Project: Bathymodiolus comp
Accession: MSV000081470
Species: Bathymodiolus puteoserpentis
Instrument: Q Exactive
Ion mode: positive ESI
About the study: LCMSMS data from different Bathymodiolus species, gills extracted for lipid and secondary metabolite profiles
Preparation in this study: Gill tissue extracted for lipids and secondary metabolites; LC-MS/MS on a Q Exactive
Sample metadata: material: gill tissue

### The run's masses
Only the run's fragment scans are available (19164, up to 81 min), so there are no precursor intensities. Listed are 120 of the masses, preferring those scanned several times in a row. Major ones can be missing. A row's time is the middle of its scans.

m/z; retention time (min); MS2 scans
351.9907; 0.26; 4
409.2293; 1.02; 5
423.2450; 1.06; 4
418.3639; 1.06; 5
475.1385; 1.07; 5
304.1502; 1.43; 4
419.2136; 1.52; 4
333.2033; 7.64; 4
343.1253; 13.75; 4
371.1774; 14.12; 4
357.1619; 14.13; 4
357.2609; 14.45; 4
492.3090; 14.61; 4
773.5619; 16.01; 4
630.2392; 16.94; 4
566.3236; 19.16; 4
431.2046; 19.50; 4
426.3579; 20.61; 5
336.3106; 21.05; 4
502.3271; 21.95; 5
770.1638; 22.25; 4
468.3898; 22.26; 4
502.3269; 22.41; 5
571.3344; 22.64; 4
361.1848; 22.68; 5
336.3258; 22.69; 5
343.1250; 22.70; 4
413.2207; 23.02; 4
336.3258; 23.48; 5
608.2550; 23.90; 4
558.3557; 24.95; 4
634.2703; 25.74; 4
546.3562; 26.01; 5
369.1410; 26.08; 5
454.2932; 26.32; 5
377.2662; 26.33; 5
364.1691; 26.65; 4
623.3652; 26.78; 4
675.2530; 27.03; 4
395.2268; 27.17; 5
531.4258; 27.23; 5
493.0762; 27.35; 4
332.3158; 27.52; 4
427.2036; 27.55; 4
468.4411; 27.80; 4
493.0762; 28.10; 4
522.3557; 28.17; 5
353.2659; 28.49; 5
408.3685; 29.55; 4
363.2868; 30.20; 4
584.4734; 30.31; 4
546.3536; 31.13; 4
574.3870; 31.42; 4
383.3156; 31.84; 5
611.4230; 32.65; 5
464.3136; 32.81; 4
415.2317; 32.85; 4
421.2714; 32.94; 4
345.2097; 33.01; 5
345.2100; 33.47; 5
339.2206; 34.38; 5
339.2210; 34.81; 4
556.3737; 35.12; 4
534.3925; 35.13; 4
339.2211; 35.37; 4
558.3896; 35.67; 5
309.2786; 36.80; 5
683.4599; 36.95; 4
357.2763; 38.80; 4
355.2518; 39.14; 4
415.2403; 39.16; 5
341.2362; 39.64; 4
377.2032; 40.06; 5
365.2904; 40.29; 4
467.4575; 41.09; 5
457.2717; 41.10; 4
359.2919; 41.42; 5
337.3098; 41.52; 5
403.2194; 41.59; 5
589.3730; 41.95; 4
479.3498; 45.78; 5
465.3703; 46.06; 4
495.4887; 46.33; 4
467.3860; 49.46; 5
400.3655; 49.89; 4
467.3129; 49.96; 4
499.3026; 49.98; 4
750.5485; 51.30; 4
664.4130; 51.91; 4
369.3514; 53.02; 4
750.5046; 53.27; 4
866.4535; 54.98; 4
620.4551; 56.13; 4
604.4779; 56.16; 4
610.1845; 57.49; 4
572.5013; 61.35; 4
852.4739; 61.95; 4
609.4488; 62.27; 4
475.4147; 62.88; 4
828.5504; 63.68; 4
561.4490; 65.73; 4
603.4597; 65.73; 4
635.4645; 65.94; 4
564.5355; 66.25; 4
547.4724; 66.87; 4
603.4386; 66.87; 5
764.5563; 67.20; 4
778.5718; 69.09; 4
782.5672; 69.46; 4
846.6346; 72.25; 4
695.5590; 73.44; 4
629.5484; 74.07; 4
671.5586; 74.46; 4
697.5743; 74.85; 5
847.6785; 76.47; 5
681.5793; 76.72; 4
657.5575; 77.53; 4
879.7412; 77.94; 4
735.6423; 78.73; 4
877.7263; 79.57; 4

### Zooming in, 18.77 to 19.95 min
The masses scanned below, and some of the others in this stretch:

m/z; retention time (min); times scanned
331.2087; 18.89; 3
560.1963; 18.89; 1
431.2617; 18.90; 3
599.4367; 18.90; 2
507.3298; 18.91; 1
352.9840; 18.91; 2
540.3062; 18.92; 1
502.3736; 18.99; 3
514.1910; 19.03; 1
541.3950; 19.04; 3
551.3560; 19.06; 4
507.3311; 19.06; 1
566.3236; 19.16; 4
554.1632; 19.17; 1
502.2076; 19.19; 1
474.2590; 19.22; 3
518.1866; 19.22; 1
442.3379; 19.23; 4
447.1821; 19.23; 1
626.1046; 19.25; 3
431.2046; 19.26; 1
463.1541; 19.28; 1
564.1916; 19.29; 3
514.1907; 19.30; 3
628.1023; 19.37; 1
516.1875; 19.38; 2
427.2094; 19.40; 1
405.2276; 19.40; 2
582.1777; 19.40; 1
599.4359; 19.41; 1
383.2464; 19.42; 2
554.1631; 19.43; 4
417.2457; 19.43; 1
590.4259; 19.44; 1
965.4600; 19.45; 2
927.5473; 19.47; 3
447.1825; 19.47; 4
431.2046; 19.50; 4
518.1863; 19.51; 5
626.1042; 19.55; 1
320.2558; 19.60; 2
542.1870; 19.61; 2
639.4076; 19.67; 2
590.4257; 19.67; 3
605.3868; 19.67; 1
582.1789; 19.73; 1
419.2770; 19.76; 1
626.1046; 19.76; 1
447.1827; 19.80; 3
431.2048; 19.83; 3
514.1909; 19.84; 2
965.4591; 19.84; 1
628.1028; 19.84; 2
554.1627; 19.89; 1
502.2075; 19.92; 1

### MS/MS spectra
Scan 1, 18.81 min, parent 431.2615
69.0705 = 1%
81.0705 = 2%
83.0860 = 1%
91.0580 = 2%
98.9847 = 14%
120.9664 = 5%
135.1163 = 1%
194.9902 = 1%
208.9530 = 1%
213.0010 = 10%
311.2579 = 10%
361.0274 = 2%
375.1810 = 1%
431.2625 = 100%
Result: Best ion formula, uncertain: C20H40NaO8+. This ion alone may not settle the call. (p = 0.73).
Annotated peaks:
- 69.0705 C5H9+
- 81.0705 C6H9+
- 83.0860 C6H11+
- 135.1163 C10H15+
- 431.2625 C20H40NaO8+ precursor

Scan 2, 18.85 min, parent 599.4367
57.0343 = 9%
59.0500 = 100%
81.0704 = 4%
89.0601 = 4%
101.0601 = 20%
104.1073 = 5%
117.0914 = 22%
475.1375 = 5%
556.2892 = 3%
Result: [M+H]+ of C30H62O11; a weak lead is CC(O)COC(C)COC(C)COC(C)COC(C)COCC(C)OCC(C)OCC(C)OCC(C)OCC(C)O or something close to it. (p = 0.52).
Annotated peaks:
- 57.0343 C3H5O+
- 59.0500 C3H7O+
- 89.0601 C4H9O2+
- 101.0601 C5H9O2+
- 117.0914 C6H13O2+

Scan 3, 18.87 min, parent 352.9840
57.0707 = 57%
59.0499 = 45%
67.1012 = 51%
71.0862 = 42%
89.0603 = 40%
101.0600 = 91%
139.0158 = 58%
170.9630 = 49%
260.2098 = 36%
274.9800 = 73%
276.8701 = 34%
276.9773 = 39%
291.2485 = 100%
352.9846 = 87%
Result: By mass alone: 101.0600 C5H9O2+, 89.0603 C4H9O2+, 71.0862 C5H11+, 59.0499 C3H7O+. Often a marker: 89.0603 (polyethylene glycol unit); isomers are possible.

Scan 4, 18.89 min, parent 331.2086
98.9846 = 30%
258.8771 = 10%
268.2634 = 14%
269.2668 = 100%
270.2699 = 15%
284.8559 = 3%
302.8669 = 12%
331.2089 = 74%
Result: The ion is C15H32NaO6+. This ion alone may not settle the call. Much of the strong signal is not assigned to this ion.

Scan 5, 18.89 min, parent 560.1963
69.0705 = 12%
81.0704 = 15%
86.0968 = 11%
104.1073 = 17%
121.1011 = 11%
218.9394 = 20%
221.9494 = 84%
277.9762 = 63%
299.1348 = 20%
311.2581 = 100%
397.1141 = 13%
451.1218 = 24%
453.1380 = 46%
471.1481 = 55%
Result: By mass alone: 121.1011 C9H13+, 104.1073 C5H14NO+, 86.0968 C5H12N+, 81.0704 C6H9+, 69.0705 C5H9+. Often a marker: 104.1073 (choline); isomers are possible.

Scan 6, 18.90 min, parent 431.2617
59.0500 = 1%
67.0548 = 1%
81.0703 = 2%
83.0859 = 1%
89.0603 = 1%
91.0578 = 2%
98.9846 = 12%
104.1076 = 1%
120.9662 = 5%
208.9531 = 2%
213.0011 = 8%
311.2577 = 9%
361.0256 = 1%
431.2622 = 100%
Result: Best ion formula, uncertain: C20H40NaO8+. This ion alone may not settle the call. (p = 0.76).
Annotated peaks:
- 59.0500 C3H7O+
- 67.0548 C5H7+
- 81.0703 C6H9+
- 83.0859 C6H11+
- 89.0603 C4H9O2+
- 311.2577 C17H36NaO3+ (loss of C3H4O5)
- 431.2622 C20H40NaO8+ precursor

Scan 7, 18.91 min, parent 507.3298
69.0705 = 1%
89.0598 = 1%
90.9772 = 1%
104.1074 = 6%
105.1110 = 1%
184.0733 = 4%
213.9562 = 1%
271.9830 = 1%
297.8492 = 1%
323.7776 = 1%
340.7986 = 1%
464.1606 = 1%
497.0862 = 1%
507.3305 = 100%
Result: By mass alone: 104.1074 C5H14NO+, 89.0598 C4H9O2+, 69.0705 C5H9+. Often a marker: 104.1074 (choline); isomers are possible.

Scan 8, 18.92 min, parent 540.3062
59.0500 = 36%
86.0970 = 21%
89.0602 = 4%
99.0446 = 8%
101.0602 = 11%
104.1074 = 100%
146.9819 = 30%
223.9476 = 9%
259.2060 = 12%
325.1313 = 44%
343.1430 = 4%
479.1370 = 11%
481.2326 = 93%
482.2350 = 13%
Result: A weak lead: LPC 18:3, C26H48NO7P, [M+Na]+. (p = 0.52).
Annotated peaks:
- 59.0500 C3H7O+
- 86.0970 C5H12N+
- 99.0446 C5H7O2+
- 101.0602 C5H9O2+
- 104.1074 C5H14NO+
- 146.9819 C2H5NaO4P+
- 259.2060 C18H27O+
- 481.2326 C23H39NaO7P+ (loss of C3H9N)

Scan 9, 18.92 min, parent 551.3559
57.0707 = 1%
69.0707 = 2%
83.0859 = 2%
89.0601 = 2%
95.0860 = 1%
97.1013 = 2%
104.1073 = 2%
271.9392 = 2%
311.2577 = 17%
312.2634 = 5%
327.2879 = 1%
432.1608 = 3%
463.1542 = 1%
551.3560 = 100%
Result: C29H52NaO8+; most likely C29H52O8 as [M+Na]+. No structure assigned. This ion alone may not settle the call. (p = 0.87).
Annotated peaks:
- 57.0707 C4H9+
- 69.0707 C5H9+
- 83.0859 C6H11+
- 95.0860 C7H11+
- 97.1013 C7H13+
- 311.2577 C17H36NaO3+
- 551.3560 C29H52NaO8+ precursor

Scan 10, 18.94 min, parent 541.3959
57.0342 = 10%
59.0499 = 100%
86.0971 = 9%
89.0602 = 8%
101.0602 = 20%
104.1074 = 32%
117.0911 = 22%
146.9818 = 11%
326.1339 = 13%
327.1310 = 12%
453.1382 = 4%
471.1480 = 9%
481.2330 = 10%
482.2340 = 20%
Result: Likely PPG (9), CC(O)COC(C)COC(C)COC(C)COC(C)COC(C)COC(C)COC(C)COC(C)CO (C27H56O10, [M+H]+). (p = 0.82). Class: Organooxygen compounds. A better scan would help confirm this.
Structure candidates for C27H56O10 [M+H]+, most likely first:
- 82% PPG (9), CC(O)COC(C)COC(C)COC(C)COC(C)COC(C)COC(C)COC(C)COC(C)CO
- 18% something else
Annotated peaks:
- 57.0342 C3H5O+
- 59.0499 C3H7O+
- 89.0602 C4H9O2+ from *COC(C)CO
- 101.0602 C5H9O2+
- 117.0911 C6H13O2+

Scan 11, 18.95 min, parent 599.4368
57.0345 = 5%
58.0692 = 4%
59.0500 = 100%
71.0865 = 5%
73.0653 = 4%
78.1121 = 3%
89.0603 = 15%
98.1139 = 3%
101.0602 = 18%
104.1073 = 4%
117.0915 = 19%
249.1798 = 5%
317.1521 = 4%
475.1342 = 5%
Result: [M+H]+ of C30H62O11; a weak lead is CC(O)COC(C)COC(C)COC(C)COC(C)COCC(C)OCC(C)OCC(C)OCC(C)OCC(C)O or something close to it. (p = 0.52).
Annotated peaks:
- 57.0345 C3H5O+
- 59.0500 C3H7O+
- 71.0865 C5H11+
- 89.0603 C4H9O2+
- 101.0602 C5H9O2+
- 117.0915 C6H13O2+

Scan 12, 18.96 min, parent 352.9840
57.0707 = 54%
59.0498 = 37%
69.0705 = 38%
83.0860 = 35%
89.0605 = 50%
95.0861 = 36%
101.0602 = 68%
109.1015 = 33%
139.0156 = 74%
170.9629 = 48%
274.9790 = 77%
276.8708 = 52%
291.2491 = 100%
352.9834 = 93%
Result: By mass alone: 109.1015 C8H13+, 101.0602 C5H9O2+, 95.0861 C7H11+, 89.0605 C4H9O2+, 83.0860 C6H11+, 69.0705 C5H9+, 59.0498 C3H7O+. Often a marker: 89.0605 (polyethylene glycol unit); isomers are possible.

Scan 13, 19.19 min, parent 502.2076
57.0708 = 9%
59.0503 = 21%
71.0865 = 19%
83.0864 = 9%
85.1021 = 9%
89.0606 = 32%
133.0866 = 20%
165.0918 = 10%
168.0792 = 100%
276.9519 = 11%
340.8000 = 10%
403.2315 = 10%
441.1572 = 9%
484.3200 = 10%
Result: Formula candidates: C26H32NO9+ 0.61. Under C26H32NO9+: peaks explained: 441.1572 C24H25O8+, 165.0918 C10H13O2+, 133.0866 C6H13O3+, 89.0606 C4H9O2+, 85.1021 C6H13+, 83.0864 C6H11+, 71.0865 C5H11+, 59.0503 C3H7O+, 57.0708 C4H9+.

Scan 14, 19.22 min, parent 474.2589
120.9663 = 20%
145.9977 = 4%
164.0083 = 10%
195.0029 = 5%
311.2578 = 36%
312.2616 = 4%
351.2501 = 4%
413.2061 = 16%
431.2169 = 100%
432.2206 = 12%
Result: A weak lead: LPE 16:1, C21H42NO7P, [M+Na]+. (p = 0.52).
Annotated peaks:
- 164.0083 C2H8NNaO4P+
- 195.0029 C3H9NaO6P+
- 311.2578 C17H36NaO3+ (loss of C4H6NO4P)
- 431.2169 C19H37NaO7P+ (loss of C2H5N)

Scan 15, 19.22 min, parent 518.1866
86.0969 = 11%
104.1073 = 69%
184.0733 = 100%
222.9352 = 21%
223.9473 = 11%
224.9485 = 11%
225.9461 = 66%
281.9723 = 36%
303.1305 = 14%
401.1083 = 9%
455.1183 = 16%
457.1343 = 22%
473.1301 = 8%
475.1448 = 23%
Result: By mass alone: 104.1073 C5H14NO+, 86.0969 C5H12N+. Often a marker: 104.1073 (choline); isomers are possible.

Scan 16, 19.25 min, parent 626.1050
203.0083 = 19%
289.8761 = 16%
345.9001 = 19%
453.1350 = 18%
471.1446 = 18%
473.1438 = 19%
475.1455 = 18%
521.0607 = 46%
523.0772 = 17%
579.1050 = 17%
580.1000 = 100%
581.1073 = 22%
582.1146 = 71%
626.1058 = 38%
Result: Neutral losses: CH2O2 to 580.1000.

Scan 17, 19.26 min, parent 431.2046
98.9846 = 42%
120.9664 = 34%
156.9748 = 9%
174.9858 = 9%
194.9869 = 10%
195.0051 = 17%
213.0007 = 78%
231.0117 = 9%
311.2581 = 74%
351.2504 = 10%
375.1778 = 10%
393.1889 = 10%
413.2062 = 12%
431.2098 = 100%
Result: Unassigned.

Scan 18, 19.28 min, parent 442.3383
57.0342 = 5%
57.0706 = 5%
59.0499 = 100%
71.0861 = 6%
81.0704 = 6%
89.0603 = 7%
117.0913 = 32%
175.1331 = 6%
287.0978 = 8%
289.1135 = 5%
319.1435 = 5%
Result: Likely PPG (7), CC(O)COC(C)COC(C)COC(C)COC(C)COC(C)COC(C)CO or a close isomer (C21H44O8, [M+NH4]+). (p = 0.90). Class: Organooxygen compounds.
Structure candidates for C21H44O8 [M+NH4]+, most likely first:
- 33% PPG (7), CC(O)COC(C)COC(C)COC(C)COC(C)COC(C)COC(C)CO
- 6% CC(O)COCC(C)OCC(C)OCC(C)OCC(C)OCC(C)OCC(C)O
- 61% something else
Annotated peaks:
- 57.0342 C3H5O+
- 57.0706 C4H9+
- 59.0499 C3H7O+
- 71.0861 C5H11+
- 81.0704 C6H9+
- 89.0603 C4H9O2+
- 117.0913 C6H13O2+
- 175.1331 C9H19O3+

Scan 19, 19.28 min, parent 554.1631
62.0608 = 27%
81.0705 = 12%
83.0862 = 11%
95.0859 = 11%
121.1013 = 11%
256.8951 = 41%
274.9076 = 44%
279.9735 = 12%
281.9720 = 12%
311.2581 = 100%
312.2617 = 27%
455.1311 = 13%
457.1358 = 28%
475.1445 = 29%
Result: By mass alone: 121.1013 C9H13+, 95.0859 C7H11+, 83.0862 C6H11+, 81.0705 C6H9+, 62.0608 C2H8NO+.

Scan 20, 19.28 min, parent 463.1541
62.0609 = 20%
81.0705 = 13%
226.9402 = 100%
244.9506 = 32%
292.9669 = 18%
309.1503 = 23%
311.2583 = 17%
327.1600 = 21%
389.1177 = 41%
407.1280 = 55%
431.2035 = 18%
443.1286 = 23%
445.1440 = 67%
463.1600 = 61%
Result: Neutral losses: H2O to 445.1440. By mass alone: 81.0705 C6H9+.

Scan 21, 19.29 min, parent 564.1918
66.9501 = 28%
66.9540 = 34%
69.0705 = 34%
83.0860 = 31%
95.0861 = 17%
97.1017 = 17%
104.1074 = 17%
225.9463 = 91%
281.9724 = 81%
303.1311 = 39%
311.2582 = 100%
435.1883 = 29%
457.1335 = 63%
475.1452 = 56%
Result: By mass alone: 104.1074 C5H14NO+, 97.1017 C7H13+, 95.0861 C7H11+, 83.0860 C6H11+, 69.0705 C5H9+. Often a marker: 104.1074 (choline); isomers are possible.

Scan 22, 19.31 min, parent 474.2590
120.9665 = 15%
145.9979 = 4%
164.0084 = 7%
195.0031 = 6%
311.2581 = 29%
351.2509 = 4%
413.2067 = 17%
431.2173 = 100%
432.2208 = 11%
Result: A weak lead: LPE 16:1, C21H42NO7P, [M+Na]+. (p = 0.52).
Annotated peaks:
- 164.0084 C2H8NNaO4P+
- 195.0031 C3H9NaO6P+
- 311.2581 C19H35O3+ (loss of C2H7NNaO4P)
- 413.2067 C19H35NaO6P+ (loss of C2H7NO)
- 431.2173 C19H37NaO7P+ (loss of C2H5N)

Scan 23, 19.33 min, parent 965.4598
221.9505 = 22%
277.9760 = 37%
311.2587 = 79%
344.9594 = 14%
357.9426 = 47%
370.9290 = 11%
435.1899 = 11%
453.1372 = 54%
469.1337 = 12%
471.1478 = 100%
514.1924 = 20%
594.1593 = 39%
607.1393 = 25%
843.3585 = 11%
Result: Not annotated.

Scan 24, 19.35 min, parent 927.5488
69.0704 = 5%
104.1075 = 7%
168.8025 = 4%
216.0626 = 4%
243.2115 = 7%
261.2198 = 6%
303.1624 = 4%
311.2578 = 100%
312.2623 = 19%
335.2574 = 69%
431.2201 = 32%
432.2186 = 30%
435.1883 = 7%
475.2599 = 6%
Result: By mass alone: 104.1075 C5H14NO+, 69.0704 C5H9+.

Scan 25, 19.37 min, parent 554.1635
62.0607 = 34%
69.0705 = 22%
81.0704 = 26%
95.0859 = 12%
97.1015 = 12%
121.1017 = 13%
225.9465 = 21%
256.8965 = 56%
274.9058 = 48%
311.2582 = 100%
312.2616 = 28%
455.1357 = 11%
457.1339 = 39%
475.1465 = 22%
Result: By mass alone: 121.1017 C9H13+, 97.1015 C7H13+, 95.0859 C7H11+, 81.0704 C6H9+, 69.0705 C5H9+, 62.0607 C2H8NO+.

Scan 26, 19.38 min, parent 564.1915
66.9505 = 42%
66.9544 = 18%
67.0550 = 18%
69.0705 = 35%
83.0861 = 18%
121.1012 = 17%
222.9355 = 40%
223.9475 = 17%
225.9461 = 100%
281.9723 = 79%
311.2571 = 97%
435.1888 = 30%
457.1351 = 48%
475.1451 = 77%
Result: By mass alone: 121.1012 C9H13+, 83.0861 C6H11+, 69.0705 C5H9+, 67.0550 C5H7+.

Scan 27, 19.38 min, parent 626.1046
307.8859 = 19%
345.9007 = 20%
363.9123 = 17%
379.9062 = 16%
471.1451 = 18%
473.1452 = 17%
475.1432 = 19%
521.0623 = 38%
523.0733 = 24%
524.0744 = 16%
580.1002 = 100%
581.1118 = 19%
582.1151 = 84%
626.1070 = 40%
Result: Neutral losses: CO2 to 582.1151, CH2O2 to 580.1002.

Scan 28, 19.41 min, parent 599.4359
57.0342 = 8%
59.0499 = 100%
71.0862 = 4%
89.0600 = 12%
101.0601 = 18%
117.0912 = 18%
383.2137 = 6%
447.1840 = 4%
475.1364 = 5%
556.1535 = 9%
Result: [M+H]+ of C30H62O11; a weak lead is CC(O)COC(C)COC(C)COC(C)COC(C)COCC(C)OCC(C)OCC(C)OCC(C)OCC(C)O or something close to it. (p = 0.52). Class: Organooxygen compounds.
Annotated peaks:
- 57.0342 C3H5O+
- 59.0499 C3H7O+
- 89.0600 C4H9O2+
- 101.0601 C5H9O2+
- 117.0912 C6H13O2+

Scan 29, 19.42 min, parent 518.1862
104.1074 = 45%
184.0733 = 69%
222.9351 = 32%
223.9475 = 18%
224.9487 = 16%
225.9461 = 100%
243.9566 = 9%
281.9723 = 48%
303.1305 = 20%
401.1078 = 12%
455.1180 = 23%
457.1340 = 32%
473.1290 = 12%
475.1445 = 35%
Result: Neutral losses: C2H7N to 473.1290. By mass alone: 104.1074 C5H14NO+. Often a marker: 104.1074 (choline); isomers are possible.

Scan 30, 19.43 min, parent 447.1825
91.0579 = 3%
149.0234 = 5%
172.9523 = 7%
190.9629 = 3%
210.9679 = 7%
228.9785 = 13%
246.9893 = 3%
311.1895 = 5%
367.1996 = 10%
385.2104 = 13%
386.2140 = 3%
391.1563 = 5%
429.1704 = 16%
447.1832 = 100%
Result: No confident match or formula.

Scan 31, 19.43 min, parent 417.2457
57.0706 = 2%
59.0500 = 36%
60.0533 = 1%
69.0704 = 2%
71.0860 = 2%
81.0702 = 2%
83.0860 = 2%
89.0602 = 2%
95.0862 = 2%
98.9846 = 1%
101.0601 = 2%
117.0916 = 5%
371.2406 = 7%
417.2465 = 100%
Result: Formula candidates: C25H37O3S+ 0.50. Neutral losses: CH2O2 to 371.2406. By mass alone: 117.0916 C6H13O2+, 89.0602 C4H9O2+, 69.0704 C5H9+, 59.0500 C3H7O+, 57.0706 C4H9+.

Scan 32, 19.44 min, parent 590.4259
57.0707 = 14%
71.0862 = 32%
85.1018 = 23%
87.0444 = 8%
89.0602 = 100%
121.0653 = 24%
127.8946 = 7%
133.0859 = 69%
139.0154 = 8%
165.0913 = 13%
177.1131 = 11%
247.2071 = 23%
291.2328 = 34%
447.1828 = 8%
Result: [M+NH4]+ of C31H56O9; a weak lead is CCCCCCCCCc1ccc(OCCOCCOCCOCCOCCOCCOCCOCCO)cc1 or something close to it. (p = 0.53).
Structure candidates for C31H56O9 [M+NH4]+, most likely first:
- 42% CCCCCCCCCc1ccc(OCCOCCOCCOCCOCCOCCOCCOCCO)cc1
- 7% CCCCCCC(C)(C)c1ccc(OCCOCCOCCOCCOCCOCCOCCOCCO)cc1
- 3% CCC(C)CCC(CC)c1ccc(OCCOCCOCCOCCOCCOCCOCCOCCO)cc1
- 48% something else
Annotated peaks:
- 57.0707 C4H9+
- 71.0862 C5H11+
- 85.1018 C6H13+
- 87.0444 C4H7O2+
- 121.0653 C8H9O+
- 165.0913 C10H13O2+
- 247.2071 C17H27O+
- 291.2328 C19H31O2+

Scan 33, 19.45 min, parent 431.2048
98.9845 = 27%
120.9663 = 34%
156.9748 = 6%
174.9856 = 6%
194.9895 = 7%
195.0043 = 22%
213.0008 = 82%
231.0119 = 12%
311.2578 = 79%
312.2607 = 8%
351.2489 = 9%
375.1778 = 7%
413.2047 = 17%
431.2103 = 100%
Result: Neutral losses: SO3 to 351.2489.

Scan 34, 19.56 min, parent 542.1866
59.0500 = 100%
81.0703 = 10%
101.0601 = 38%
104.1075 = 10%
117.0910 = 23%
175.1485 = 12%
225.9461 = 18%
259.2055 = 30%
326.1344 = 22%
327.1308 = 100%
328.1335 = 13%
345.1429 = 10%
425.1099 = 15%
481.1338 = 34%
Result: By mass alone: 117.0910 C6H13O2+, 104.1075 C5H14NO+, 101.0601 C5H9O2+, 81.0703 C6H9+.

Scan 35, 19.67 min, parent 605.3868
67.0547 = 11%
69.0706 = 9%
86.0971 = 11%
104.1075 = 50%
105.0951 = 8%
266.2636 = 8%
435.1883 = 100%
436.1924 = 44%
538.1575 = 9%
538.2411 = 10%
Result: By mass alone: 104.1075 C5H14NO+, 86.0971 C5H12N+, 69.0706 C5H9+, 67.0547 C5H7+. Often a marker: 104.1075 (choline); isomers are possible.

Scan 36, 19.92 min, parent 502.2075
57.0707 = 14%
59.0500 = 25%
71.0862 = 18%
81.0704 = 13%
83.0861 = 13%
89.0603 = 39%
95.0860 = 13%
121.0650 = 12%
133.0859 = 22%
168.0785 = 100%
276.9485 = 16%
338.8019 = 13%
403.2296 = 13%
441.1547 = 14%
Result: Formula candidates: C26H32NO9+ 0.82. Under C26H32NO9+: assigned ions: 441.1547 C24H25O8+, 133.0859 C6H13O3+, 121.0650 C8H9O+, 95.0860 C7H11+, 89.0603 C4H9O2+, 83.0861 C6H11+, 81.0704 C6H9+, 71.0862 C5H11+, 59.0500 C3H7O+, 57.0707 C4H9+.

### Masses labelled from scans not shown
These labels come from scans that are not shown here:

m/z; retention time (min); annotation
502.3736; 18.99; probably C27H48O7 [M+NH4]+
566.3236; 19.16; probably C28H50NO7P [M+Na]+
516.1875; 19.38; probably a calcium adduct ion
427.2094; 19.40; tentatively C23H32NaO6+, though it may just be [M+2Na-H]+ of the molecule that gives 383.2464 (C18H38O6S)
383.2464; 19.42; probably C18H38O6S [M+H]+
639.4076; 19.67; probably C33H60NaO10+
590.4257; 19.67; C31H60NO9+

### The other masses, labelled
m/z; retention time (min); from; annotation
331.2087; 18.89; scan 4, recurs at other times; probably C15H32NaO6+ (the spectrum may be mixed) (perhaps background, or a peak's tail)
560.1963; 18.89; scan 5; unknown
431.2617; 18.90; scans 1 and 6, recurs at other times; tentatively C20H40NaO8+ (perhaps background, or a peak's tail)
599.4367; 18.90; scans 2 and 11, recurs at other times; tentatively CC(O)COC(C)COC(C)COC(C)COC(C)COCC(C)OCC(C)OCC(C)OCC(C)OCC(C)O or an isomer, C30H62O11 [M+H]+, usually a lab contaminant (perhaps background, or a peak's tail)
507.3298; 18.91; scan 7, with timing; probably [M+Na]+ of the molecule that gives 502.3736 (C27H48O7)
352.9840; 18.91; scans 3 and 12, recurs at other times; unknown (perhaps background, or a peak's tail)
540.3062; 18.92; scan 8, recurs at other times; tentatively LPC 18:3, C26H48NO7P [M+Na]+ (perhaps background, or a peak's tail)
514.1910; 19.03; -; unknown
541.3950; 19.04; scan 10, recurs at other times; likely PPG (9), C27H56O10 [M+H]+, usually a lab contaminant (perhaps background, or a peak's tail)
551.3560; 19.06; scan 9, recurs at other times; probably C29H52O8 [M+Na]+ (perhaps background, or a peak's tail)
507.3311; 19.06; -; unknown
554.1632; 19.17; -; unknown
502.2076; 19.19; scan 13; unknown
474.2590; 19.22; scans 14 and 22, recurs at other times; tentatively LPE 16:1, C21H42NO7P [M+Na]+ (perhaps background, or a peak's tail)
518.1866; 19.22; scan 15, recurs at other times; unknown (perhaps background, or a peak's tail)
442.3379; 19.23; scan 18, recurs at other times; likely PPG (7) or an isomer, C21H44O8 [M+NH4]+, usually a lab contaminant (perhaps background, or a peak's tail)
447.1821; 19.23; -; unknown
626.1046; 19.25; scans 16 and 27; unknown
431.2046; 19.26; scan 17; unknown
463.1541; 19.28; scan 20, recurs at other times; unknown (perhaps background, or a peak's tail)
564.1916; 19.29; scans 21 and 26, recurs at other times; unknown (perhaps background, or a peak's tail)
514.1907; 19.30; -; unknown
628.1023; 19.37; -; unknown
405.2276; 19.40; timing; probably [M+Na]+ of the molecule that gives 383.2464 (C18H38O6S)
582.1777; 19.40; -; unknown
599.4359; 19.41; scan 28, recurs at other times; tentatively CC(O)COC(C)COC(C)COC(C)COC(C)COCC(C)OCC(C)OCC(C)OCC(C)OCC(C)O or an isomer, C30H62O11 [M+H]+, usually a lab contaminant (perhaps background, or a peak's tail)
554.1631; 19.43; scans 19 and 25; unknown
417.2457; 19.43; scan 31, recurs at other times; unknown (perhaps background, or a peak's tail)
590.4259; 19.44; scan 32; tentatively CCCCCCCCCc1ccc(OCCOCCOCCOCCOCCOCCOCCOCCO)cc1 or an isomer, C31H56O9 [M+NH4]+, usually a lab contaminant
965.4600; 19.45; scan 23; unknown
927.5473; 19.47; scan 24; unknown
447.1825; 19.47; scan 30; unknown
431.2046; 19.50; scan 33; unknown
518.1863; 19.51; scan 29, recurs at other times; unknown (perhaps background, or a peak's tail)
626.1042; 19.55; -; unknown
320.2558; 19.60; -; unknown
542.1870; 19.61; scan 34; unknown
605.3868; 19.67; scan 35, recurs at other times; unknown (perhaps background, or a peak's tail)
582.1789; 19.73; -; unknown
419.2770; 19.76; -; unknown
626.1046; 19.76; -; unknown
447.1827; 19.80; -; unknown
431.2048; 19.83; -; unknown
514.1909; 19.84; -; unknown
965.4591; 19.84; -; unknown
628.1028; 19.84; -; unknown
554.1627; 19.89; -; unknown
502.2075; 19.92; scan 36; unknown

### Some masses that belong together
- At 18.99 min, 2 masses probably come from one molecule, C27H48O7: 502.3736 [M+NH4]+ and 507.3298 [M+Na]+.
- At 19.42 min, 2 masses probably come from one molecule, C18H38O6S: 383.2464 [M+H]+ and 405.2276 [M+Na]+.